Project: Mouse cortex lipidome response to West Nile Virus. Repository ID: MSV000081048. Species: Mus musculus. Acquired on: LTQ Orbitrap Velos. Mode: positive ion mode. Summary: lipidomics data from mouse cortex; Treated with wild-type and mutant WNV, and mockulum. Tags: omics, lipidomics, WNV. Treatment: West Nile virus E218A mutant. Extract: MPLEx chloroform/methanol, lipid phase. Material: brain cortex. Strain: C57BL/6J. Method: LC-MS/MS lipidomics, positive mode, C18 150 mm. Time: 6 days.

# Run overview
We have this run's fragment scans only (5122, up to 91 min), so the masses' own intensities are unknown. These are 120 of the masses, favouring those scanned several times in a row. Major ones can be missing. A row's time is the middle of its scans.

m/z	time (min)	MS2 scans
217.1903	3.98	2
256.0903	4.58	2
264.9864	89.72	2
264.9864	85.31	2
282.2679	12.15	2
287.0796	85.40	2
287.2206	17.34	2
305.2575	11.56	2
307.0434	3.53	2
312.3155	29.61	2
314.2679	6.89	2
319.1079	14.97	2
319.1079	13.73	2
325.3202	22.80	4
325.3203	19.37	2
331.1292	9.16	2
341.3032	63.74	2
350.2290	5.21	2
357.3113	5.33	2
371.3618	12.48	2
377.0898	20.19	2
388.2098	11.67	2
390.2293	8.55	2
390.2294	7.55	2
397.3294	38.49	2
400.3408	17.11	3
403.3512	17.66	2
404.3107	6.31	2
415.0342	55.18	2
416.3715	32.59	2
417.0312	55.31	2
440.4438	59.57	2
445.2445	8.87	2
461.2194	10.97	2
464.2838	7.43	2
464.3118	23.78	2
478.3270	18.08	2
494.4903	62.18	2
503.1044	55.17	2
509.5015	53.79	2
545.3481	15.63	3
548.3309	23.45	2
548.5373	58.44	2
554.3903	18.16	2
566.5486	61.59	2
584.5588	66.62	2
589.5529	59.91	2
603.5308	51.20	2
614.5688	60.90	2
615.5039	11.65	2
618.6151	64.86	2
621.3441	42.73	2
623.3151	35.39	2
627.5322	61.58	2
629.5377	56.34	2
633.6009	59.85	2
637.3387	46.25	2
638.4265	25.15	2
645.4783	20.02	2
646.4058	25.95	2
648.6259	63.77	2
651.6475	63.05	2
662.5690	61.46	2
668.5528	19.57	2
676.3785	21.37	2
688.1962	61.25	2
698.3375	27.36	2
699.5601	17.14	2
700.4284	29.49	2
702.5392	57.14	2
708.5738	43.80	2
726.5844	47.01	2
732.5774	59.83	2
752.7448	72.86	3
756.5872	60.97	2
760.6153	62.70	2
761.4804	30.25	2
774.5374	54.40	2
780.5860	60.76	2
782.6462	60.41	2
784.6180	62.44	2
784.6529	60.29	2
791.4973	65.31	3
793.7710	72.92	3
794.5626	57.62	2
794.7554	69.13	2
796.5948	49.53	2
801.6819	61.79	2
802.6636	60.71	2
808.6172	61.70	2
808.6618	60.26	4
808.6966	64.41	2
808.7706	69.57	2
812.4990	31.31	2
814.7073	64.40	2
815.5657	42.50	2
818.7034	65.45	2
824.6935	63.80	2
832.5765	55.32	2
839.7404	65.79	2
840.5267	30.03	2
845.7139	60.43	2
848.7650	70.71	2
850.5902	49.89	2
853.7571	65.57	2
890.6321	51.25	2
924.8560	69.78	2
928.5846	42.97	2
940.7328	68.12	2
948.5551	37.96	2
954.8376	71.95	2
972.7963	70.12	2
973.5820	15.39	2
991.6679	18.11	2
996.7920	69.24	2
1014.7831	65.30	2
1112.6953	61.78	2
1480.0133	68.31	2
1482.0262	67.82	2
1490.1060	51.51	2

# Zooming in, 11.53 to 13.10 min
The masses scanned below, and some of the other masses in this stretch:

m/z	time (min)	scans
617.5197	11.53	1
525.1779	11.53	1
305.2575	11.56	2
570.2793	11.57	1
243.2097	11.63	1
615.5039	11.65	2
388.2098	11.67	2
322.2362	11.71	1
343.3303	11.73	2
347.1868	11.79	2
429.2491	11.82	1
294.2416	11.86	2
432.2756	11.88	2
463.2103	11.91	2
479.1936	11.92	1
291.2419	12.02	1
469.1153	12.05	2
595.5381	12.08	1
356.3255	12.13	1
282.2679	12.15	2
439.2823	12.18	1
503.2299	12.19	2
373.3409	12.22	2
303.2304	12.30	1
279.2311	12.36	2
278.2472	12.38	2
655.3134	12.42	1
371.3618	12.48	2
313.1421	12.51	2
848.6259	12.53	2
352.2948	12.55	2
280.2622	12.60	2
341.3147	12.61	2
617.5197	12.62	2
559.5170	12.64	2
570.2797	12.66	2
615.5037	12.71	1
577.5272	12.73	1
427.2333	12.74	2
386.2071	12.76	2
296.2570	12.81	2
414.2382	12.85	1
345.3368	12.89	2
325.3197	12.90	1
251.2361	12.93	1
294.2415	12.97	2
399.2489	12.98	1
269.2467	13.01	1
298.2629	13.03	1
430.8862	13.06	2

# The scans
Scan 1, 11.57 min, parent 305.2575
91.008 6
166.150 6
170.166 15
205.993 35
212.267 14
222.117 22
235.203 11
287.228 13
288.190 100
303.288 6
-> Ion formula C19H33N2O+; adduct and structure open. A better scan would help confirm this.

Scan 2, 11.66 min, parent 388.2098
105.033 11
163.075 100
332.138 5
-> Best ion formula, uncertain: C22H30NO5+.
Annotated peaks: 105.033 C7H5O+; 163.075 C10H11O2+

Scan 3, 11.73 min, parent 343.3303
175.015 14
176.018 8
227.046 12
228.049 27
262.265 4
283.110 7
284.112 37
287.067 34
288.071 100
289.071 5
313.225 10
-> Best ion formula, uncertain: C20H43N2O2+. A better scan would help confirm this. Some main peaks are unassigned, so the spectrum may be mixed.

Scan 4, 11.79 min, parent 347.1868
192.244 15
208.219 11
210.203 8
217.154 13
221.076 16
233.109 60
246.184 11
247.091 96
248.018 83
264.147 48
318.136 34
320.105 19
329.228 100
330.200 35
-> Ion formula C20H28ClN2O+; adduct and structure open. A better scan would help confirm this. Some main peaks are unassigned, so the spectrum may be mixed.

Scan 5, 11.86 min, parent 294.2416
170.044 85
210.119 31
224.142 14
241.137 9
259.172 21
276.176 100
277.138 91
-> Ion formula C18H32NO2+; adduct and structure open. A better scan would help confirm this. Some main peaks are unassigned, so the spectrum may be mixed.

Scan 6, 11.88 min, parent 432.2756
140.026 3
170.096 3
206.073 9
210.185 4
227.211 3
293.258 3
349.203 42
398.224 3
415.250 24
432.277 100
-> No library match. Candidate ion formulas, none certain: C25H39ClN3O+ 0.76. Top candidate: [M+H]+ of C25H38ClN3O. Assuming C25H39ClN3O+: assigned ions: 415.250 C25H36ClN2O+, 349.203 C20H30ClN2O+, 293.258 C18H33N2O+, 227.211 C13H27N2O+, 210.185 C13H24NO+, 206.073 C12H13ClN+, 170.096 C12H12N+, 140.026 C7H7ClN+. Neutral losses: NH3 to 415.250.

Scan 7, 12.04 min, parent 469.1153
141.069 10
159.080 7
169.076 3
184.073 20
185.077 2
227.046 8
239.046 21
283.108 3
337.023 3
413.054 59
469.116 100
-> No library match. No formula scored well. Neutral losses: C4H8 to 413.054. Fragments with one fitting formula: 141.069 C11H9+.

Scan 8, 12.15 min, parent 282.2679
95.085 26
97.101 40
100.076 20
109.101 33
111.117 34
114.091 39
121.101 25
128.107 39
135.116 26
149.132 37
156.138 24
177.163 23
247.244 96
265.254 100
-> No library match. No formula scored well.

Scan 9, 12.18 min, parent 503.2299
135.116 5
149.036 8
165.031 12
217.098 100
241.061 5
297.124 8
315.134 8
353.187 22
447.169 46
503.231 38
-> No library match. Candidate ion formulas, none certain: C24H41O7P2+ 0.81. Top candidate: [M+H]+ of C24H40O7P2. Assuming C24H41O7P2+: fragments: 447.169 C20H33O7P2+, 353.187 C19H30O4P+, 297.124 C15H22O4P+, 241.061 C11H14O4P+, 217.098 C10H18O3P+, 165.031 C5H10O4P+, 149.036 C5H10O3P+, 135.116 C10H15+. Neutral losses: C4H8 to 447.169.

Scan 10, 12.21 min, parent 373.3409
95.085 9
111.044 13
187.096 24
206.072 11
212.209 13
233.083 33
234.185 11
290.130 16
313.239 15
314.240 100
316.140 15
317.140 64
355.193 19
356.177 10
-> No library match. No formula scored well. Fragments with one fitting formula: 111.044 C6H7O2+, 95.085 C7H11+.

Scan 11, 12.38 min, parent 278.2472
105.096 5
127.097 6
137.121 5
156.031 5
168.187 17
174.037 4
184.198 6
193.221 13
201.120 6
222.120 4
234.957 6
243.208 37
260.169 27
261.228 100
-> Ion formula C18H32NO+; adduct and structure open. A better scan would help confirm this. Some main peaks are unassigned, so the spectrum may be mixed.

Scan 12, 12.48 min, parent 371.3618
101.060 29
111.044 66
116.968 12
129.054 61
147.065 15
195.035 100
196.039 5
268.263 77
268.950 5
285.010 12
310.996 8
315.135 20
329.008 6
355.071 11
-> Best ion formula, uncertain: C22H47N2O2+.

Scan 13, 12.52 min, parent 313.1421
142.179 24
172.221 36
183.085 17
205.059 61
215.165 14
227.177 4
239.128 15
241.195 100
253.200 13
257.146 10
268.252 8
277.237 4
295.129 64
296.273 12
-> Best ion formula, uncertain: C19H21O4+. A better scan would help confirm this.

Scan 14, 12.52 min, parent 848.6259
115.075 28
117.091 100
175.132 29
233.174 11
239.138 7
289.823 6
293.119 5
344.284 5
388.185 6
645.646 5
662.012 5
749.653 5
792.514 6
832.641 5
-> Tentatively CC(O)COC(C)COC(C)COC(C)COC(C)COC(C)COC(C)COC(C)COC(C)COC(C)COC(C)COC(C)COC(C)COC(C)CO (C42H86O15, [M+NH4]+). Likely class: Organooxygen compounds. A better scan would help confirm this.
Annotated peaks: 115.075 C6H11O2+; 117.091 C6H13O2+; 175.132 C9H19O3+; 233.174 C12H25O4+
Chance of each structure for C42H86O15 [M+NH4]+: CC(O)COC(C)COC(C)COC(C)COC(C)COC(C)COC(C)COC(C)COC(C)COC(C)COC(C)COC(C)COC(C)COC(C)CO: 0.66; OCCCOCCCOCCCOCCCOCCCOCCCOCCCOCCCOCCCOCCCOCCCOCCCOCCCOCCCO: 0.04; other: 0.30

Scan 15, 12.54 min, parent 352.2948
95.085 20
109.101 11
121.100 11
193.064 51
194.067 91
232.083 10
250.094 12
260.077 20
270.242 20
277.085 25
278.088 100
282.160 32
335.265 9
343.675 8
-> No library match. No formula scored well. Fragments with one fitting formula: 121.100 C9H13+, 109.101 C8H13+, 95.085 C7H11+.

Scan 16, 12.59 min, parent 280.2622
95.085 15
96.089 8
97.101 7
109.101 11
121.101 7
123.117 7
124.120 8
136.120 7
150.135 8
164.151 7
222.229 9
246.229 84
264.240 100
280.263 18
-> Ion formula C18H34NO+; adduct and structure open. A better scan would help confirm this. Some main peaks are unassigned, so the spectrum may be mixed.

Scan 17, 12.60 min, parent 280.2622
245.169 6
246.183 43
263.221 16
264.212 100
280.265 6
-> Best ion formula, uncertain: C18H34NO+. A better scan would help confirm this. Some main peaks are unassigned, so the spectrum may be mixed.

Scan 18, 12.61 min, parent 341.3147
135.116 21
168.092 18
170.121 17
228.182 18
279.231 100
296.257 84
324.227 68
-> Best ion formula, uncertain: C20H41N2O2+. A better scan would help confirm this.

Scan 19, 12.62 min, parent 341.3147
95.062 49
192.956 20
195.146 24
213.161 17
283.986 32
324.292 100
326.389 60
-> Best ion formula, uncertain: C20H41N2O2+.

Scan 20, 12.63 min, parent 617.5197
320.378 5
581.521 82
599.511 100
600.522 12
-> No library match. Candidate ion formulas, none certain: C38H69N2O4+ 0.65; C36H70N2NaO4+ 0.09. Top candidate: [M+H]+ of C38H68N2O4. Neutral losses: H2O to 599.511.

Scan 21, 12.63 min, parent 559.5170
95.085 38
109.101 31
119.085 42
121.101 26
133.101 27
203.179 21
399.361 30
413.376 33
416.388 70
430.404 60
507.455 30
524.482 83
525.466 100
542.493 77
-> Best ion formula, uncertain: C36H67N2O2+. Another ion of the same compound would help confirm this.
Annotated peaks: 95.085 C7H11+; 109.101 C8H13+; 119.085 C9H11+; 121.101 C9H13+; 133.101 C10H13+; 203.179 C15H23+; 399.361 C28H47O+; 413.376 C29H49O+; 416.388 C28H50NO+; 430.404 C29H52NO+; 524.482 C36H62NO+ (H2O + NH3 lost); 542.493 C36H64NO2+ (NH3 lost)

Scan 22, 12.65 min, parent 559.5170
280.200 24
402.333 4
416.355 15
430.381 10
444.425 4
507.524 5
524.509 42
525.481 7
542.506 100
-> Likely inorganic or metal-containing ion.

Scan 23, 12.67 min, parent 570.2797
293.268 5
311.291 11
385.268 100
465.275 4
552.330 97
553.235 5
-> Ion formula C28H45NO9P+; adduct and structure open. A better scan would help confirm this. Some main peaks are unassigned, so the spectrum may be mixed.

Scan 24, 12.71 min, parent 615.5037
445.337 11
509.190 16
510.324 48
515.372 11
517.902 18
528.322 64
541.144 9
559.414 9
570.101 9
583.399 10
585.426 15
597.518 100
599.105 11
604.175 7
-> Best ion formula, uncertain: C36H68N2NaO4+. Another ion of the same compound would help confirm this.

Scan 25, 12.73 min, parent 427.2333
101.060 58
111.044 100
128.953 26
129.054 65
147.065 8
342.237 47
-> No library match. No formula scored well. Fragments with one fitting formula: 147.065 C6H11O4+, 129.054 C6H9O3+, 111.044 C6H7O2+, 101.060 C5H9O2+.

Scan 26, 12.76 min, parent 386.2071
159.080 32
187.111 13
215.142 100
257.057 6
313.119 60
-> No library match. Candidate ion formulas, none certain: C19H33NO5P+ 0.63. Top candidate: [M+H]+ of C19H32NO5P. Assuming C19H33NO5P+: fragment formulas: 313.119 C15H22O5P+, 257.057 C11H14O5P+, 215.142 C15H19O+, 187.111 C13H15O+, 159.080 C11H11O+.

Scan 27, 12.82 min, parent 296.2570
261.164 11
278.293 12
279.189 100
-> Best ion formula, uncertain: C18H34NO2+. Another ion of the same compound would help confirm this. Some main peaks are unassigned, so the spectrum may be mixed.

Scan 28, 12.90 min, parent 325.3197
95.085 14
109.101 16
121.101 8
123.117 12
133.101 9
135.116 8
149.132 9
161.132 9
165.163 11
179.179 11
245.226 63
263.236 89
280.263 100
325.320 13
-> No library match. Candidate ion formulas, none certain: C20H41N2O+ 0.22. Neutral losses: C2H7N to 280.263. Fragments with one fitting formula: 165.163 C12H21+, 123.117 C9H15+, 121.101 C9H13+, 109.101 C8H13+, 95.085 C7H11+.

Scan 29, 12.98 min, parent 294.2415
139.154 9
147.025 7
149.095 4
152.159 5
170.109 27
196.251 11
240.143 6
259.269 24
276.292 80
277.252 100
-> Ion formula C18H32NO2+; adduct and structure open. A better scan would help confirm this. Some main peaks are unassigned, so the spectrum may be mixed.

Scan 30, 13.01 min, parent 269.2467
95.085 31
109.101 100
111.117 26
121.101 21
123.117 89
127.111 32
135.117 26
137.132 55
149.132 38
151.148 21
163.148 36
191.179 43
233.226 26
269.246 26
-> Ion C17H33O2+, likely [M+H]+ of C17H32O2; structure open.
Annotated peaks: 95.085 C7H11+; 109.101 C8H13+; 111.117 C8H15+; 121.101 C9H13+; 123.117 C9H15+; 127.111 C8H15O+; 135.117 C10H15+; 137.132 C10H17+; 151.148 C11H19+; 191.179 C14H23+; 233.226 C17H29+ (2 H2O lost); 269.246 precursor

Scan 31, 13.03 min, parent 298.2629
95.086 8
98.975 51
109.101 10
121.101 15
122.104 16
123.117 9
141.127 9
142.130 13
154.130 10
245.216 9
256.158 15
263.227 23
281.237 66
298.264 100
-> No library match. No formula scored well. Neutral losses: NH3 to 281.237, H2O + NH3 to 263.227. Fragments with one fitting formula: 95.086 C7H11+.

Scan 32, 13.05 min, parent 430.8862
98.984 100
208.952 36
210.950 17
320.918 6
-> Likely inorganic or metal-containing ion.

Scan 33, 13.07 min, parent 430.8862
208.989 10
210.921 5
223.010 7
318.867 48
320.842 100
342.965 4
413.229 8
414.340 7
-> Likely inorganic or metal-containing ion.

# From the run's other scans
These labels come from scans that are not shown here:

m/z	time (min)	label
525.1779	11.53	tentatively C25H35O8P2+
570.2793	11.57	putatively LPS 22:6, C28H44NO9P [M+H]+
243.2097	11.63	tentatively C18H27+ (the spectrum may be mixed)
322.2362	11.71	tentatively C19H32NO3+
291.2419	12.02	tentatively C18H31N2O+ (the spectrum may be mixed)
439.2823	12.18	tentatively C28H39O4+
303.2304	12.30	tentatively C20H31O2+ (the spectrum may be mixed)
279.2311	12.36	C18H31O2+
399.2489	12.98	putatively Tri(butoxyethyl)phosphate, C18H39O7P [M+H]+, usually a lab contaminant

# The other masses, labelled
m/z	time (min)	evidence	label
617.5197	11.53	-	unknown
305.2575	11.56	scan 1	probably C19H33N2O+
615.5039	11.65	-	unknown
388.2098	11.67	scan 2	tentatively C22H30NO5+
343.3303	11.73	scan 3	tentatively C20H43N2O2+ (the spectrum may be mixed)
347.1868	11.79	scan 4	probably C20H28ClN2O+ (the spectrum may be mixed)
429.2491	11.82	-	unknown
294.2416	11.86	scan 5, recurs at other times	probably C18H32NO2+ (the spectrum may be mixed) (perhaps background, or a peak's tail)
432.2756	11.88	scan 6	unknown
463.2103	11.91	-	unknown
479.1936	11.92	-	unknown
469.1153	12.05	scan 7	unknown
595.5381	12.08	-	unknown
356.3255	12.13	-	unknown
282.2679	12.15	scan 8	unknown
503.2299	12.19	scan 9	unknown
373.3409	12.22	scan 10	unknown
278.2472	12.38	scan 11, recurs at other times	probably C18H32NO+ (the spectrum may be mixed) (perhaps background, or a peak's tail)
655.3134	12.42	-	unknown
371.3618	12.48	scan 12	tentatively C22H47N2O2+
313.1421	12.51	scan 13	tentatively C19H21O4+
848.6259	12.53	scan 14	tentatively CC(O)COC(C)COC(C)COC(C)COC(C)COC(C)COC(C)COC(C)COC(C)COC(C)COC(C)COC(C)COC(C)COC(C)CO, C42H86O15 [M+NH4]+, usually a lab contaminant
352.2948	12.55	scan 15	unknown
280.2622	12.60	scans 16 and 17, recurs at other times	probably C18H34NO+ (the spectrum may be mixed) (perhaps background, or a peak's tail)
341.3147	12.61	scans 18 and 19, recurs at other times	tentatively C20H41N2O2+ (perhaps background, or a peak's tail)
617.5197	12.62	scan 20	unknown
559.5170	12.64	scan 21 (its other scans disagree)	tentatively C36H67N2O2+
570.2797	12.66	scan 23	probably C28H45NO9P+ (the spectrum may be mixed)
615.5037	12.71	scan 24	tentatively C36H68N2NaO4+
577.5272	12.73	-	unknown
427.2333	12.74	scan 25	unknown
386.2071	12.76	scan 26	unknown
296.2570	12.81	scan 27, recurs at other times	tentatively C18H34NO2+ (the spectrum may be mixed) (perhaps background, or a peak's tail)
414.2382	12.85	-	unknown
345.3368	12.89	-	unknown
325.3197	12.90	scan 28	unknown
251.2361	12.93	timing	probably [M+H-H2O]+ of the molecule that gives 269.2467 (C17H32O2)
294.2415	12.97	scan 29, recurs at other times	probably C18H32NO2+ (the spectrum may be mixed) (perhaps background, or a peak's tail)
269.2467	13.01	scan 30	probably C17H32O2 [M+H]+
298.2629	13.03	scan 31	unknown
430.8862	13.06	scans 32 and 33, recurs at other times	probably an inorganic or metal-containing ion (perhaps background, or a peak's tail)

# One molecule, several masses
- At 13.01 min, 2 masses probably come from one molecule, C17H32O2: 269.2467 [M+H]+ and 251.2361 [M+H-H2O]+.